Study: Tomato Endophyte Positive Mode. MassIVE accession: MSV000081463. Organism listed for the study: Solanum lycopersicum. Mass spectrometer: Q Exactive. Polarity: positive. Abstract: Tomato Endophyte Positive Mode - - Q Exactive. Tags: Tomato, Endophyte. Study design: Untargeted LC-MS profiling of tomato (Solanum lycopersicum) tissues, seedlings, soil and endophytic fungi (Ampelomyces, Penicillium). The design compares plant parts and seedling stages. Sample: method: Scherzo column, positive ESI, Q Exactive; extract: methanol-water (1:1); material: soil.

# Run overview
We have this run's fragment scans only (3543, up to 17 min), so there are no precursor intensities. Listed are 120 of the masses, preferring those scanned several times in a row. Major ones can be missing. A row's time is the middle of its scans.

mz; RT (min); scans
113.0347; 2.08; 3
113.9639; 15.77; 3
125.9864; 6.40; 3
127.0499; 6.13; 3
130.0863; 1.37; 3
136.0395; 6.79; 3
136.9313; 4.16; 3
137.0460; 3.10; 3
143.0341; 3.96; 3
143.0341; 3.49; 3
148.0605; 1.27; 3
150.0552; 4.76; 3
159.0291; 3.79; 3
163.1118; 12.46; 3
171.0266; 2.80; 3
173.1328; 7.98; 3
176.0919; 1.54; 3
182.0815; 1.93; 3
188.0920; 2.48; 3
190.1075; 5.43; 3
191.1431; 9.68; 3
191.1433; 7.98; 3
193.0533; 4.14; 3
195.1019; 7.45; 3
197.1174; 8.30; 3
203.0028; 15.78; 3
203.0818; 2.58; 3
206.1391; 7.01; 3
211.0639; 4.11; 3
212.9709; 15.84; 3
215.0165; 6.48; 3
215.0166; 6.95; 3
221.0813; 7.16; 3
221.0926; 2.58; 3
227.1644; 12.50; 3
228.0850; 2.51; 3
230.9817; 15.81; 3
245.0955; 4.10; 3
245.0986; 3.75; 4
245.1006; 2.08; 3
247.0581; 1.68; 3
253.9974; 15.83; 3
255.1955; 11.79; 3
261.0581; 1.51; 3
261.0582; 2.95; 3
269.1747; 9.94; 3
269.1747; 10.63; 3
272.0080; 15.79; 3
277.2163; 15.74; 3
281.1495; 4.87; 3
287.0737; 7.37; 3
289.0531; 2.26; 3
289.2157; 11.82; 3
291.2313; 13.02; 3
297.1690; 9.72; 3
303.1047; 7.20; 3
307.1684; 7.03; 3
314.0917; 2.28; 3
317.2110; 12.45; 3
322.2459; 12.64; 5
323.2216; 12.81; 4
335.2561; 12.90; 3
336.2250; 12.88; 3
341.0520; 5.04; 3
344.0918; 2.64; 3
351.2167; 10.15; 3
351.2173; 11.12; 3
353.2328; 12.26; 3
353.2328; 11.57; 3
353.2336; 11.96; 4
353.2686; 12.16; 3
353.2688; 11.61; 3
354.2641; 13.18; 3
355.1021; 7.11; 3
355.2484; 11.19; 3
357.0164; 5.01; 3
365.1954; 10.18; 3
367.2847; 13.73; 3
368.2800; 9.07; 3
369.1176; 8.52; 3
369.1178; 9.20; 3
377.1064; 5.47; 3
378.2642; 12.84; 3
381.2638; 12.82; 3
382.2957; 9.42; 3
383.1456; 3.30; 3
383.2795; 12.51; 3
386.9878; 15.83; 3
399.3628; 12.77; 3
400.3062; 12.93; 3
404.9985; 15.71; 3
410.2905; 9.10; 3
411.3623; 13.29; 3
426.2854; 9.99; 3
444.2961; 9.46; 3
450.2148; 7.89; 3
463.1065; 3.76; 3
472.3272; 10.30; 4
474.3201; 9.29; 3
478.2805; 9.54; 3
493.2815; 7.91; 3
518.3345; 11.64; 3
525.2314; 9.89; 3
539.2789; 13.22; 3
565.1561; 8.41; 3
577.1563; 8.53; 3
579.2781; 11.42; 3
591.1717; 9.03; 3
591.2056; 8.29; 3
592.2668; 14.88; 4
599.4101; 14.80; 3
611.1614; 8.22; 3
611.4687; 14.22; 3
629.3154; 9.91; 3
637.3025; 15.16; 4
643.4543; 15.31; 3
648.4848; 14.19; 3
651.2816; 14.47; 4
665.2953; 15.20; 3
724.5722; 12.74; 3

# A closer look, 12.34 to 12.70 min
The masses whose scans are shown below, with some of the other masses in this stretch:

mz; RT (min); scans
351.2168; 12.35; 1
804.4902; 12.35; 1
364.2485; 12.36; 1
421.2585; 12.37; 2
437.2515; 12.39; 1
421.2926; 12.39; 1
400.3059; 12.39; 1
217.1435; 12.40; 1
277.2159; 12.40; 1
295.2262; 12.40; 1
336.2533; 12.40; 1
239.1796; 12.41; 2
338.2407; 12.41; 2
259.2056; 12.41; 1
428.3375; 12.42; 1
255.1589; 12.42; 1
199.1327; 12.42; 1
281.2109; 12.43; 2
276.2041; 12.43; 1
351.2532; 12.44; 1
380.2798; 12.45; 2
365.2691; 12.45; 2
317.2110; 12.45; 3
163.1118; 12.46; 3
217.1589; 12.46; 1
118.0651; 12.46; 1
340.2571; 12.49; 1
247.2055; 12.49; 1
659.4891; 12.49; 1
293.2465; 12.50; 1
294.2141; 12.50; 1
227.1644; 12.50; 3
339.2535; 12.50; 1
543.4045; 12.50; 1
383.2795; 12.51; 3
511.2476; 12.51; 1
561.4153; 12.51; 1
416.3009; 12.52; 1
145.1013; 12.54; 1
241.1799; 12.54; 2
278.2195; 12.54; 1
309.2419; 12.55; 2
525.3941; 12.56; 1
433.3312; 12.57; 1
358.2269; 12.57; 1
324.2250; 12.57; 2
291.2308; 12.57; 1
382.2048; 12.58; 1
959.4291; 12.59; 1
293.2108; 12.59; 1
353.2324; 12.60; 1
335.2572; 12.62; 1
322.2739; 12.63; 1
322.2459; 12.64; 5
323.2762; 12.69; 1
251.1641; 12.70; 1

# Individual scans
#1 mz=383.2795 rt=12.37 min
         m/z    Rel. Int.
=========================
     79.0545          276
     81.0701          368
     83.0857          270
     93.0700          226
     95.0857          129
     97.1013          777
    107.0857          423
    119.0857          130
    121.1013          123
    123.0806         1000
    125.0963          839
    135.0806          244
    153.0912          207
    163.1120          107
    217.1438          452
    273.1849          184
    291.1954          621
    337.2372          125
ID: Likely formula C22H38O5 ([M+H]+, ion C22H39O5+). Estimated probability 0.76.
Peaks:
- 337.2372 = C20H33O4+ (loss of C2H6O)
- 217.1438 = C11H21O4+
- 163.1120 = C11H15O+
- 153.0912 = C9H13O2+
- 135.0806 = C9H11O+
- 125.0963 = C8H13O+
- 123.0806 = C8H11O+
- 121.1013 = C9H13+
- 119.0857 = C9H11+
- 107.0857 = C8H11+
- 97.1013 = C7H13+
- 95.0857 = C7H11+
- 93.0700 = C7H9+
- 83.0857 = C6H11+
- 81.0701 = C6H9+
- 79.0545 = C6H7+

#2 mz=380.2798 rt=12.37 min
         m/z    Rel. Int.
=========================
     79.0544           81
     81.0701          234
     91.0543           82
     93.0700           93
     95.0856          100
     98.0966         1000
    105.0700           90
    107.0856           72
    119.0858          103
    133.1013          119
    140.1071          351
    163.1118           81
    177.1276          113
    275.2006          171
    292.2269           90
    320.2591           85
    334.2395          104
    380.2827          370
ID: Composition C22H38NO4+; not identified further. Estimated probability 0.98.
Peaks:
- 380.2827 = precursor
- 334.2395 = C20H32NO3+ (loss of C2H6O)
- 320.2591 = C20H34NO2+ (loss of C2H4O2)
- 292.2269 = C18H30NO2+ (loss of C4H8O2)
- 275.2006 = C18H27O2+
- 177.1276 = C12H17O+
- 163.1118 = C11H15O+
- 140.1071 = C8H14NO+
- 133.1013 = C10H13+
- 119.0858 = C9H11+
- 107.0856 = C8H11+
- 105.0700 = C8H9+
- 98.0966 = C6H12N+
- 95.0856 = C7H11+
- 93.0700 = C7H9+
- 91.0543 = C7H7+
- 81.0701 = C6H9+
- 79.0544 = C6H7+

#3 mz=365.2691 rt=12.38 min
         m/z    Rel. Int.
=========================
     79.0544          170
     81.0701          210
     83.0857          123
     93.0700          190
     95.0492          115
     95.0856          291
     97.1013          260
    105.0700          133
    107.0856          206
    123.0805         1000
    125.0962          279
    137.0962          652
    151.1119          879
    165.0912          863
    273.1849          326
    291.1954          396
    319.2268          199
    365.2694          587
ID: Appears at about the same time as scan 1, and the two masses fit one molecule, C22H38O5, as [M+H]+ there and [M+H-H2O]+ here. That would make the ion C22H37O4+.
Peaks:
- 365.2694 = precursor
- 319.2268 = C20H31O3+ (loss of C2H6O)
- 291.1954 = C18H27O3+ (loss of C4H10O)
- 165.0912 = C10H13O2+
- 151.1119 = C10H15O+
- 137.0962 = C9H13O+
- 125.0962 = C8H13O+
- 123.0805 = C8H11O+
- 107.0856 = C8H11+
- 105.0700 = C8H9+
- 97.1013 = C7H13+
- 95.0856 = C7H11+
- 95.0492 = C6H7O+
- 93.0700 = C7H9+
- 83.0857 = C6H11+
- 81.0701 = C6H9+
- 79.0544 = C6H7+

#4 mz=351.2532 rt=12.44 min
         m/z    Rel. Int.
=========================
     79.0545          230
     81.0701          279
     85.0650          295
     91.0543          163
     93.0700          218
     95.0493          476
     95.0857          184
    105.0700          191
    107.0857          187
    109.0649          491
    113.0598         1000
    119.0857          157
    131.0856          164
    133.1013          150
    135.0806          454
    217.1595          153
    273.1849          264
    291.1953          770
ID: Composition C21H35O4+; not identified further. Estimated probability 1.00.
Peaks:
- 291.1953 = C18H27O3+ (loss of C3H8O)
- 273.1849 = C18H25O2+
- 217.1595 = C15H21O+
- 135.0806 = C9H11O+
- 133.1013 = C10H13+
- 131.0856 = C10H11+
- 119.0857 = C9H11+
- 113.0598 = C6H9O2+
- 109.0649 = C7H9O+
- 107.0857 = C8H11+
- 105.0700 = C8H9+
- 95.0857 = C7H11+
- 95.0493 = C6H7O+
- 93.0700 = C7H9+
- 91.0543 = C7H7+
- 85.0650 = C5H9O+
- 81.0701 = C6H9+
- 79.0545 = C6H7+

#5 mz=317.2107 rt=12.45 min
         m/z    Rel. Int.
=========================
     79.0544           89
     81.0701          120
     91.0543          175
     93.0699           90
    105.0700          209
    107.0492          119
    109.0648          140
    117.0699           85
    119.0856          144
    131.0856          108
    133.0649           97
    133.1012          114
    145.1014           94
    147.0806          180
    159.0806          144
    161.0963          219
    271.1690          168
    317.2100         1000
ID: Composition C20H29O3+; not identified further. Estimated probability 0.98.
Peaks:
- 317.2100 = precursor
- 271.1690 = C18H23O2+ (loss of C2H6O)
- 161.0963 = C11H13O+
- 159.0806 = C11H11O+
- 147.0806 = C10H11O+
- 145.1014 = C11H13+
- 133.1012 = C10H13+
- 133.0649 = C9H9O+
- 131.0856 = C10H11+
- 119.0856 = C9H11+
- 117.0699 = C9H9+
- 109.0648 = C7H9O+
- 107.0492 = C7H7O+
- 105.0700 = C8H9+
- 93.0699 = C7H9+
- 91.0543 = C7H7+
- 81.0701 = C6H9+
- 79.0544 = C6H7+

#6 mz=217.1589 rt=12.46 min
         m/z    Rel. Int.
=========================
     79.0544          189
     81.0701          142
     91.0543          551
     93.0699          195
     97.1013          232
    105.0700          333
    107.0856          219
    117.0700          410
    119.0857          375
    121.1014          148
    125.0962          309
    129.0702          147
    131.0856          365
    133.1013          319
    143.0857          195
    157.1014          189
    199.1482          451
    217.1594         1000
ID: Composition C15H21O+; not identified further. Estimated probability 1.00.
Peaks:
- 217.1594 = precursor
- 199.1482 = C15H19+ (loss of H2O)
- 157.1014 = C12H13+ (loss of C3H8O)
- 143.0857 = C11H11+ (loss of C4H10O)
- 133.1013 = C10H13+ (loss of C5H8O)
- 131.0856 = C10H11+ (loss of C5H10O)
- 129.0702 = C10H9+ (loss of C5H12O)
- 125.0962 = C8H13O+ (loss of C7H8)
- 121.1014 = C9H13+ (loss of C6H8O)
- 119.0857 = C9H11+ (loss of C6H10O)
- 117.0700 = C9H9+
- 107.0856 = C8H11+
- 105.0700 = C8H9+
- 97.1013 = C7H13+
- 93.0699 = C7H9+
- 91.0543 = C7H7+
- 81.0701 = C6H9+
- 79.0544 = C6H7+

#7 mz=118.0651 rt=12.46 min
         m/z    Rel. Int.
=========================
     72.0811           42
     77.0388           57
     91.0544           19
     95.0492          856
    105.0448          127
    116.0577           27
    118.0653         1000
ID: Tentative composition C8H8N+.

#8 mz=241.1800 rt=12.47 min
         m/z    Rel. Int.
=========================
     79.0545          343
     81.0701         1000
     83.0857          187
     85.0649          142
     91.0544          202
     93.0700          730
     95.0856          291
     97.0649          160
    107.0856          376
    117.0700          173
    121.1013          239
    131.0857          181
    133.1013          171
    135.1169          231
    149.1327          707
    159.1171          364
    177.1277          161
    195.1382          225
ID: Tentatively the lipid FA 12:2;O ethyl ester (C14H24O3, [M+H]+). Estimated probability 0.58.
Peaks:
- 195.1382 = C12H19O2+ (loss of C2H6O)
- 177.1277 = C12H17O+
- 159.1171 = C12H15+
- 149.1327 = C11H17+ (loss of C3H8O3)
- 135.1169 = C10H15+
- 131.0857 = C10H11+
- 121.1013 = C9H13+
- 117.0700 = C9H9+
- 107.0856 = C8H11+
- 97.0649 = C6H9O+
- 95.0856 = C7H11+
- 93.0700 = C7H9+
- 91.0544 = C7H7+
- 85.0649 = C5H9O+
- 83.0857 = C6H11+
- 81.0701 = C6H9+
- 79.0545 = C6H7+

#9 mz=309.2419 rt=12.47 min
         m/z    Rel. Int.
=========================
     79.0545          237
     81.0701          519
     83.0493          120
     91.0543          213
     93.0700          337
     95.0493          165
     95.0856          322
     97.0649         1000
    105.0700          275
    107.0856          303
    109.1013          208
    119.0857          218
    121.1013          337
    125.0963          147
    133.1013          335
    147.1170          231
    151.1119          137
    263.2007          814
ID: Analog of FA 18:2; mass difference +27.9949, +CO. Ion C19H33O3+, neutral C19H32O3. The formula is firmer than the structure.
Peaks:
- 151.1119 = C10H15O+
- 147.1170 = C11H15+
- 133.1013 = C10H13+
- 125.0963 = C8H13O+
- 121.1013 = C9H13+
- 119.0857 = C9H11+
- 109.1013 = C8H13+
- 107.0856 = C8H11+
- 105.0700 = C8H9+
- 97.0649 = C6H9O+
- 95.0856 = C7H11+
- 95.0493 = C6H7O+
- 93.0700 = C7H9+
- 91.0543 = C7H7+
- 83.0493 = C5H7O+
- 81.0701 = C6H9+
- 79.0545 = C6H7+

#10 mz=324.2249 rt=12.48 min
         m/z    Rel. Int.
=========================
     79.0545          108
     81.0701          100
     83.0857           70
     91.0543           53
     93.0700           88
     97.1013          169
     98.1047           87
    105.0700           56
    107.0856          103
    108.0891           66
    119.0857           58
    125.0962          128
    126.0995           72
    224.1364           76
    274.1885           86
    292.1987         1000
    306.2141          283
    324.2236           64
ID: Composition C19H31O4+; not identified further. The selected precursor is its M+1 isotope peak.

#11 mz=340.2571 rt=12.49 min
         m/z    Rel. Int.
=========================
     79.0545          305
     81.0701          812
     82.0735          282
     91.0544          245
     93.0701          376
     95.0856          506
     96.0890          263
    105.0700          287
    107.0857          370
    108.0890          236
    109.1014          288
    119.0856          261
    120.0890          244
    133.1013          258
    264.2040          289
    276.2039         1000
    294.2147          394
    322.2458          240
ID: Likely formula C20H34O4 ([M+H]+, ion C20H35O4+). The selected precursor is its M+1 isotope peak. Estimated probability 0.83.

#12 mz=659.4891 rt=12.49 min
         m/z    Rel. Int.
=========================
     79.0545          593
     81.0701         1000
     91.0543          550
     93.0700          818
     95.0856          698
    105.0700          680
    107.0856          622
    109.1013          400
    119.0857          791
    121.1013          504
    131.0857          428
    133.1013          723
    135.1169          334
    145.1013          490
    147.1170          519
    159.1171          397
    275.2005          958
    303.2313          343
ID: Ranked ion formulas (unconfirmed): C40H67O7+ 0.82. The first would be C40H66O7 as [M+H]+. Under C40H67O7+: fragments: 303.2313 C20H31O2+, 275.2005 C18H27O2+, 159.1171 C12H15+, 147.1170 C11H15+, 145.1013 C11H13+, 135.1169 C10H15+, 133.1013 C10H13+, 131.0857 C10H11+, 121.1013 C9H13+, 119.0857 C9H11+, 109.1013 C8H13+, 107.0856 C8H11+, 105.0700 C8H9+, 95.0856 C7H11+, 93.0700 C7H9+, 91.0543 C7H7+, 81.0701 C6H9+, 79.0545 C6H7+. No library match.

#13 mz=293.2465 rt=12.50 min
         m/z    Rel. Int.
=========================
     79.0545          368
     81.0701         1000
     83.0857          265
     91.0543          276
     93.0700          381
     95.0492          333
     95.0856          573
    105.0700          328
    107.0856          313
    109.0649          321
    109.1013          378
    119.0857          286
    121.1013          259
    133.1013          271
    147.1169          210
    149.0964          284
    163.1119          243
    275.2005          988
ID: Tentative composition C19H33O2+. A better scan would help confirm this. Estimated probability 0.84.
Peaks:
- 163.1119 = C11H15O+
- 149.0964 = C10H13O+
- 147.1169 = C11H15+
- 133.1013 = C10H13+
- 121.1013 = C9H13+
- 119.0857 = C9H11+
- 109.1013 = C8H13+
- 109.0649 = C7H9O+
- 107.0856 = C8H11+
- 105.0700 = C8H9+
- 95.0856 = C7H11+
- 95.0492 = C6H7O+
- 93.0700 = C7H9+
- 91.0543 = C7H7+
- 83.0857 = C6H11+
- 81.0701 = C6H9+
- 79.0545 = C6H7+

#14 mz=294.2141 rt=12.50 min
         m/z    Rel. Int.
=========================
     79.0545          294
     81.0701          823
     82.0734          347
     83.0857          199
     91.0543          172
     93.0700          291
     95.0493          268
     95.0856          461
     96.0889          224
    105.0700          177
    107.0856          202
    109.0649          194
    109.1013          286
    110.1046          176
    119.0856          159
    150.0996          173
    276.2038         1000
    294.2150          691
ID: Likely formula C18H28O3 ([M+H]+, ion C18H29O3+). Estimated probability 0.78. Class: Fatty Acyls. The selected precursor is its M+1 isotope peak.

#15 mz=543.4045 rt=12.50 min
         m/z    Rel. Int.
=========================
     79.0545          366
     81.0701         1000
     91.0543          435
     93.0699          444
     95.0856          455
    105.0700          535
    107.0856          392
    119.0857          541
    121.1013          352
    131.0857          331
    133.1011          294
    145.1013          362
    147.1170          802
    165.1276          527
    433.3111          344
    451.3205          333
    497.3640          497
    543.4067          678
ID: Composition C34H55O5+; not identified further. Estimated probability 0.98.
Peaks:
- 543.4067 = precursor
- 497.3640 = C32H49O4+ (loss of C2H6O)
- 165.1276 = C11H17O+
- 147.1170 = C11H15+
- 145.1013 = C11H13+
- 133.1011 = C10H13+
- 131.0857 = C10H11+
- 121.1013 = C9H13+
- 119.0857 = C9H11+
- 107.0856 = C8H11+
- 105.0700 = C8H9+
- 95.0856 = C7H11+
- 93.0699 = C7H9+
- 91.0543 = C7H7+
- 81.0701 = C6H9+
- 79.0545 = C6H7+

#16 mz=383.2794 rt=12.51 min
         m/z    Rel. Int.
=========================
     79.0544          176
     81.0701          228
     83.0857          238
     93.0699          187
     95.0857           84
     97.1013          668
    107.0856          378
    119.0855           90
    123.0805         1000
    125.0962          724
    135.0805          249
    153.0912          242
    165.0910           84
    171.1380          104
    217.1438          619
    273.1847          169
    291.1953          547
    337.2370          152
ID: Likely formula C22H38O5 ([M+H]+, ion C22H39O5+). Estimated probability 0.76.
Peaks:
- 337.2370 = C20H33O4+ (loss of C2H6O)
- 217.1438 = C11H21O4+
- 171.1380 = C10H19O2+
- 165.0910 = C10H13O2+
- 153.0912 = C9H13O2+
- 135.0805 = C9H11O+
- 125.0962 = C8H13O+
- 123.0805 = C8H11O+
- 119.0855 = C9H11+
- 107.0856 = C8H11+
- 97.1013 = C7H13+
- 95.0857 = C7H11+
- 93.0699 = C7H9+
- 83.0857 = C6H11+
- 81.0701 = C6H9+
- 79.0544 = C6H7+

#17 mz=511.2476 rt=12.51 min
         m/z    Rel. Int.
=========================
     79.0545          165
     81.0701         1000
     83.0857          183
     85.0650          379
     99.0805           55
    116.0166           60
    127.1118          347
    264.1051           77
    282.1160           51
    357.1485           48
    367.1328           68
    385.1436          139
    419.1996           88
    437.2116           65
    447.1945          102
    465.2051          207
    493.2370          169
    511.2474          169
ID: Tentative composition C25H39N2O7S+. A better scan would help confirm this. Estimated probability 0.69.
Peaks:
- 511.2474 = precursor
- 493.2370 = C25H37N2O6S+ (loss of H2O)
- 465.2051 = C23H33N2O6S+ (loss of C2H6O)
- 447.1945 = C23H31N2O5S+
- 437.2116 = C22H33N2O5S+ (loss of C3H6O2)
- 419.1996 = C22H31N2O4S+ (loss of C3H8O3)
- 385.1436 = C17H25N2O6S+
- 367.1328 = C17H23N2O5S+
- 357.1485 = C16H25N2O5S+
- 282.1160 = C14H20NO3S+
- 264.1051 = C14H18NO2S+
- 127.1118 = C8H15O+
- 116.0166 = C4H6NOS+
- 99.0805 = C6H11O+
- 85.0650 = C5H9O+
- 83.0857 = C6H11+
- 81.0701 = C6H9+
- 79.0545 = C6H7+

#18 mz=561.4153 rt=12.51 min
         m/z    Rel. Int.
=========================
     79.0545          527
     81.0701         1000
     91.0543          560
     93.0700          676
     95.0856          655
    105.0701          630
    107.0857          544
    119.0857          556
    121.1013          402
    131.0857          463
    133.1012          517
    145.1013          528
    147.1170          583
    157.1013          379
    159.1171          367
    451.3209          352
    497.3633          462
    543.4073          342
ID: Likely formula C34H56O6 ([M+H]+, ion C34H57O6+). Estimated probability 0.77.
Peaks:
- 543.4073 = C34H55O5+ (loss of H2O)
- 497.3633 = C32H49O4+
- 159.1171 = C12H15+
- 157.1013 = C12H13+
- 147.1170 = C11H15+
- 145.1013 = C11H13+
- 133.1012 = C10H13+
- 131.0857 = C10H11+
- 121.1013 = C9H13+
- 119.0857 = C9H11+
- 107.0857 = C8H11+
- 105.0701 = C8H9+
- 95.0856 = C7H11+
- 93.0700 = C7H9+
- 91.0543 = C7H7+
- 81.0701 = C6H9+
- 79.0545 = C6H7+

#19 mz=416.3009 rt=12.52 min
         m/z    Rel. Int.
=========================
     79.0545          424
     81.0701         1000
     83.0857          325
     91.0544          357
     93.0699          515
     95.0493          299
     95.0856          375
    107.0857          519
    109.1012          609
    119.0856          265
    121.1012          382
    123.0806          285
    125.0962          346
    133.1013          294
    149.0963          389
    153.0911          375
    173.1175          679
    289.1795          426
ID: Tentative composition C22H42NO6+. This ion alone may not settle the call. Estimated probability 0.52.
Peaks:
- 173.1175 = C9H17O3+
- 153.0911 = C9H13O2+
- 149.0963 = C10H13O+
- 133.1013 = C10H13+
- 125.0962 = C8H13O+
- 123.0806 = C8H11O+
- 121.1012 = C9H13+
- 119.0856 = C9H11+
- 109.1012 = C8H13+
- 107.0857 = C8H11+
- 95.0856 = C7H11+
- 95.0493 = C6H7O+
- 93.0699 = C7H9+
- 91.0544 = C7H7+
- 83.0857 = C6H11+
- 81.0701 = C6H9+
- 79.0545 = C6H7+

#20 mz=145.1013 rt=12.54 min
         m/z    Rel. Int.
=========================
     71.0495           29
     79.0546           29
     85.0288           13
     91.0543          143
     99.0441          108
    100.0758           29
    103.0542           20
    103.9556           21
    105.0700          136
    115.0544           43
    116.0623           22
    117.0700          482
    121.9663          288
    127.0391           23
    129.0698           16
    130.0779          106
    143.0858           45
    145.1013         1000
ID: Composition C11H13+; not identified further. Possibly formed in the source. Estimated probability 1.00.
Peaks:
- 145.1013 = precursor
- 130.0779 = C10H10+•
- 117.0700 = C9H9+ (loss of C2H4)
- 115.0544 = C9H7+ (loss of C2H6)
- 105.0700 = C8H9+ (loss of C3H4)
- 103.0542 = C8H7+ (loss of C3H6)
- 91.0543 = C7H7+ (loss of C4H6)
- 79.0546 = C6H7+ (loss of C5H6)

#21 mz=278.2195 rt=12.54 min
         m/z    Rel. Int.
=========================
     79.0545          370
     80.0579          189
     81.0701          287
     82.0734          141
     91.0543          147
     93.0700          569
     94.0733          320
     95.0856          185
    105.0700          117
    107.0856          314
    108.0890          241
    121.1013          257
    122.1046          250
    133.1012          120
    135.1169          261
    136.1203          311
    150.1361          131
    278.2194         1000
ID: Composition C18H29O2+; not identified further. The selected precursor is its M+1 isotope peak. Estimated probability 0.98.

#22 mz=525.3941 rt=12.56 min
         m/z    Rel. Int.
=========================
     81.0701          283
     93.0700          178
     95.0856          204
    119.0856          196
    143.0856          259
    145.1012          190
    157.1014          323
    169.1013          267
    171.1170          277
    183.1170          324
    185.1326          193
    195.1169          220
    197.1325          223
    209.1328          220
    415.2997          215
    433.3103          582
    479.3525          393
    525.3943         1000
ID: Elutes with scan 18, and the two masses fit one molecule, C34H56O6, as [M+H]+ there and [M+H-2H2O]+ here. So this ion is probably C34H53O4+.
Peaks:
- 525.3943 = precursor
- 209.1328 = C16H17+
- 197.1325 = C15H17+
- 195.1169 = C15H15+
- 185.1326 = C14H17+
- 183.1170 = C14H15+
- 171.1170 = C13H15+
- 169.1013 = C13H13+
- 157.1014 = C12H13+
- 145.1012 = C11H13+
- 143.0856 = C11H11+
- 119.0856 = C9H11+
- 95.0856 = C7H11+
- 93.0700 = C7H9+
- 81.0701 = C6H9+

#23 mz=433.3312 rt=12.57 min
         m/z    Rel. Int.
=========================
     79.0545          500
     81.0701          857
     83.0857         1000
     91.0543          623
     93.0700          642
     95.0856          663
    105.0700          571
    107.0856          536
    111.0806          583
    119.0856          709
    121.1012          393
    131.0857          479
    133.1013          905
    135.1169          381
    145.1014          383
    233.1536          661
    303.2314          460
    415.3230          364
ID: Composition C27H45O4+; not identified further. Estimated probability 0.99.
Peaks:
- 415.3230 = C27H43O3+ (loss of H2O)
- 303.2314 = C20H31O2+
- 233.1536 = C15H21O2+
- 145.1014 = C11H13+
- 135.1169 = C10H15+
- 133.1013 = C10H13+
- 131.0857 = C10H11+
- 121.1012 = C9H13+
- 119.0856 = C9H11+
- 111.0806 = C7H11O+
- 107.0856 = C8H11+
- 105.0700 = C8H9+
- 95.0856 = C7H11+
- 93.0700 = C7H9+
- 91.0543 = C7H7+
- 83.0857 = C6H11+
- 81.0701 = C6H9+
- 79.0545 = C6H7+

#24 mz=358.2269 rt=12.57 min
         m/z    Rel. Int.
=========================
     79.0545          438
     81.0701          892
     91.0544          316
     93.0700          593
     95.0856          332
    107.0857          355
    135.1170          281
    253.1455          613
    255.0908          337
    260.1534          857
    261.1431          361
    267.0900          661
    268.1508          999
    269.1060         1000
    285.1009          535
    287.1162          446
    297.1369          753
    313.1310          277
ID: Low-mass fragments fit 135.1170 C10H15+, 107.0857 C8H11+, 95.0856 C7H11+, 93.0700 C7H9+, 91.0544 C7H7+, 81.0701 C6H9+, 79.0545 C6H7+. Commonly read as 91.0544 (benzyl or tropylium), though other structures fit. No formula scored well. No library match.

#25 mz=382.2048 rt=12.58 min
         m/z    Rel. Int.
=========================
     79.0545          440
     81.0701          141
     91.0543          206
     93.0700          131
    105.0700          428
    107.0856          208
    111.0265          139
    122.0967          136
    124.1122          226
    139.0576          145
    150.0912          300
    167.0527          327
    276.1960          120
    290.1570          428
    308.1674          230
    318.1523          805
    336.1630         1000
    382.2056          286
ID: Likely formula C20H31NO4S ([M+H]+, ion C20H32NO4S+). Estimated probability 0.84.
Peaks:
- 382.2056 = precursor
- 336.1630 = C18H26NO3S+ (loss of C2H6O)
- 318.1523 = C18H24NO2S+
- 308.1674 = C17H26NO2S+ (loss of C3H6O2)
- 290.1570 = C17H24NOS+ (loss of C3H8O3)
- 276.1960 = C17H26NO2+
- 167.0527 = C9H11OS+
- 150.0912 = C9H12NO+
- 139.0576 = C8H11S+
- 124.1122 = C8H14N+
- 122.0967 = C8H12N+
- 111.0265 = C6H7S+
- 107.0856 = C8H11+
- 105.0700 = C8H9+
- 93.0700 = C7H9+
- 91.0543 = C7H7+
- 81.0701 = C6H9+
- 79.0545 = C6H7+

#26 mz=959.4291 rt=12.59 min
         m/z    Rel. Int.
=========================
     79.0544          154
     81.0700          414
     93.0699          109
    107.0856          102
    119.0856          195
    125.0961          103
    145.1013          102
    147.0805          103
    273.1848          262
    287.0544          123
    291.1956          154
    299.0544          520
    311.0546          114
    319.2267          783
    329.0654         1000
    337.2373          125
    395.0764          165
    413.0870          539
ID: Low-mass fragments fit 145.1013 C11H13+, 119.0856 C9H11+, 107.0856 C8H11+, 93.0699 C7H9+, 81.0700 C6H9+, 79.0544 C6H7+. No formula scored well. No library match.

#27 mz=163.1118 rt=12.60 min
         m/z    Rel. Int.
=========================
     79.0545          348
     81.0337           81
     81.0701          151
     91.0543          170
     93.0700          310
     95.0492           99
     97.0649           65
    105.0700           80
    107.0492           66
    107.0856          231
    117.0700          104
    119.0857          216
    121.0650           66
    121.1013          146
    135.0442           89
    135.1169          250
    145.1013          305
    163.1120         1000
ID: Composition C11H15O+; not identified further. Estimated probability 1.00.
Peaks:
- 163.1120 = precursor
- 145.1013 = C11H13+ (loss of H2O)
- 135.1169 = C10H15+ (loss of CO)
- 121.1013 = C9H13+ (loss of C2H2O)
- 121.0650 = C8H9O+ (loss of C3H6)
- 119.0857 = C9H11+ (loss of C2H4O)
- 117.0700 = C9H9+ (loss of C2H6O)
- 107.0856 = C8H11+ (loss of C3H4O)
- 107.0492 = C7H7O+ (loss of C4H8)
- 105.0700 = C8H9+ (loss of C3H6O)
- 97.0649 = C6H9O+ (loss of C5H6)
- 95.0492 = C6H7O+ (loss of C5H8)
- 93.0700 = C7H9+ (loss of C4H6O)
- 91.0543 = C7H7+ (loss of C4H8O)
- 81.0701 = C6H9+ (loss of C5H6O)
- 81.0337 = C5H5O+ (loss of C6H10)
- 79.0545 = C6H7+ (loss of C5H8O)

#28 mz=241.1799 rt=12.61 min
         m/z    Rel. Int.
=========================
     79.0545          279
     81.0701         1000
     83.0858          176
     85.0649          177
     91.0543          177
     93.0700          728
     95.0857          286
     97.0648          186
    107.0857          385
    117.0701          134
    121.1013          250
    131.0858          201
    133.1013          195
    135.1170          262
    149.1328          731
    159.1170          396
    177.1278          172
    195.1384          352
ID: Tentatively the lipid FA 12:2;O ethyl ester (C14H24O3, [M+H]+). Estimated probability 0.58.
Peaks:
- 195.1384 = C12H19O2+ (loss of C2H6O)
- 177.1278 = C12H17O+
- 159.1170 = C12H15+
- 149.1328 = C11H17+ (loss of C3H8O3)
- 135.1170 = C10H15+
- 131.0858 = C10H11+
- 121.1013 = C9H13+
- 117.0701 = C9H9+
- 107.0857 = C8H11+
- 97.0648 = C6H9O+
- 95.0857 = C7H11+
- 93.0700 = C7H9+
- 91.0543 = C7H7+
- 85.0649 = C5H9O+
- 83.0858 = C6H11+
- 81.0701 = C6H9+
- 79.0545 = C6H7+

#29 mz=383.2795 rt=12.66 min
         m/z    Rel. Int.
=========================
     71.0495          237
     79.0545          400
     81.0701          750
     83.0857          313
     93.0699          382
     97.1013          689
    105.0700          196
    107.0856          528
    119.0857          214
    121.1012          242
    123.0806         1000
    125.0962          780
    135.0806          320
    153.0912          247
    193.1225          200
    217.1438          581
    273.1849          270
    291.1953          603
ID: Likely formula C22H38O5 ([M+H]+, ion C22H39O5+). Estimated probability 0.76.
Peaks:
- 217.1438 = C11H21O4+
- 193.1225 = C12H17O2+
- 153.0912 = C9H13O2+
- 135.0806 = C9H11O+
- 125.0962 = C8H13O+
- 123.0806 = C8H11O+
- 121.1012 = C9H13+
- 119.0857 = C9H11+
- 107.0856 = C8H11+
- 105.0700 = C8H9+
- 97.1013 = C7H13+
- 93.0699 = C7H9+
- 83.0857 = C6H11+
- 81.0701 = C6H9+
- 79.0545 = C6H7+
- 71.0495 = C4H7O+

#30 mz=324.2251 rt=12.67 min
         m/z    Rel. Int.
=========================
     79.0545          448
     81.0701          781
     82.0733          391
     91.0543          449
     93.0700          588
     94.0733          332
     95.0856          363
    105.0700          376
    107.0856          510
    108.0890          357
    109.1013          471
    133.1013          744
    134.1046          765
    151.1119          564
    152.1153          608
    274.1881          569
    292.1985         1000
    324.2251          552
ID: Composition C19H31O4+; not identified further. The selected precursor is its M+1 isotope peak. Estimated probability 0.98.

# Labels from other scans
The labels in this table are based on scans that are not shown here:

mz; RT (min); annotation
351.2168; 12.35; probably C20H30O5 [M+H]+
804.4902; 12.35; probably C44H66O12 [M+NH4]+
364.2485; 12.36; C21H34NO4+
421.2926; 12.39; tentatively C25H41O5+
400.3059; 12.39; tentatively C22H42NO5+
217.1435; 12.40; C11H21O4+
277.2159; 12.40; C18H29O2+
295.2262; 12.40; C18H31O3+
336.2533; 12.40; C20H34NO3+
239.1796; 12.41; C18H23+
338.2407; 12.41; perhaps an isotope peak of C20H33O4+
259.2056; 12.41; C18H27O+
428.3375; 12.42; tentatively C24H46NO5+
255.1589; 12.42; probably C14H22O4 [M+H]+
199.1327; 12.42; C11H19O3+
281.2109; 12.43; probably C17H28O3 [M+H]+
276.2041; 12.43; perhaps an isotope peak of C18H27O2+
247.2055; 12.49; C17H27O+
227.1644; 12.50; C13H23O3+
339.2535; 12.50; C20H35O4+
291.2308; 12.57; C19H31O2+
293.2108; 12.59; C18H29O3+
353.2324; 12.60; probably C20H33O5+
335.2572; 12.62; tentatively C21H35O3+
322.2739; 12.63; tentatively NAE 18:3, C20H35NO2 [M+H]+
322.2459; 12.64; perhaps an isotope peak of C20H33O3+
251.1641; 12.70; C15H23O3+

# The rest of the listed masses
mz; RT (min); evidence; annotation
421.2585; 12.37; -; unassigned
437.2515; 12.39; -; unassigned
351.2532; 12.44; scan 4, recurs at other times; C21H35O4+ (perhaps background, or a peak's tail)
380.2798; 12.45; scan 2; C22H38NO4+
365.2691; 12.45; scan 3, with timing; probably [M+H-H2O]+ of the molecule that gives 383.2795 (C22H38O5)
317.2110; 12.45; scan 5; C20H29O3+
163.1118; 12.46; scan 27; C11H15O+
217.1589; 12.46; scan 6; C15H21O+
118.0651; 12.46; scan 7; tentatively C8H8N+
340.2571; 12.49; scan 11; perhaps an isotope peak of C20H35O4+
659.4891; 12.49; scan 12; unassigned
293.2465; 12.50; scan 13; tentatively C19H33O2+
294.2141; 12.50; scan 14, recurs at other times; perhaps an isotope peak of C18H29O3+ (perhaps background, or a peak's tail)
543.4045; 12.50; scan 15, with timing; probably [M+H-H2O]+ of the molecule that gives 561.4153 (C34H56O6)
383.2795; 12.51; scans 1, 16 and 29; probably C22H38O5 [M+H]+
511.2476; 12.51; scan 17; tentatively C25H39N2O7S+
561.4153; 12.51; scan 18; probably C34H56O6 [M+H]+
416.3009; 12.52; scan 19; tentatively C22H42NO6+
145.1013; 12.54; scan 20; C11H13+
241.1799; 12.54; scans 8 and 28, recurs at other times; tentatively FA 12:2;O ethyl ester, C14H24O3 [M+H]+ (perhaps background, or a peak's tail)
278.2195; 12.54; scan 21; perhaps an isotope peak of C18H29O2+
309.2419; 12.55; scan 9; C19H33O3+
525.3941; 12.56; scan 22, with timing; probably [M+H-2H2O]+ of the molecule that gives 561.4153 (C34H56O6)
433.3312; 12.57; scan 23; C27H45O4+
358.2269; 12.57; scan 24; unassigned
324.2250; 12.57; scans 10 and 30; perhaps an isotope peak of C19H31O4+
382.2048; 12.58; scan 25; probably C20H31NO4S [M+H]+
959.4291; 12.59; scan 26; unassigned
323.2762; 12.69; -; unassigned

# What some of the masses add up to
- At 12.51 min, 2 masses probably come from one molecule, C22H38O5: 383.2795 [M+H]+ and 365.2691 [M+H-H2O]+.
- At 12.51 min, 3 masses probably come from one molecule, C34H56O6: 561.4153 [M+H]+, 543.4045 [M+H-H2O]+ and 525.3941 [M+H-2H2O]+.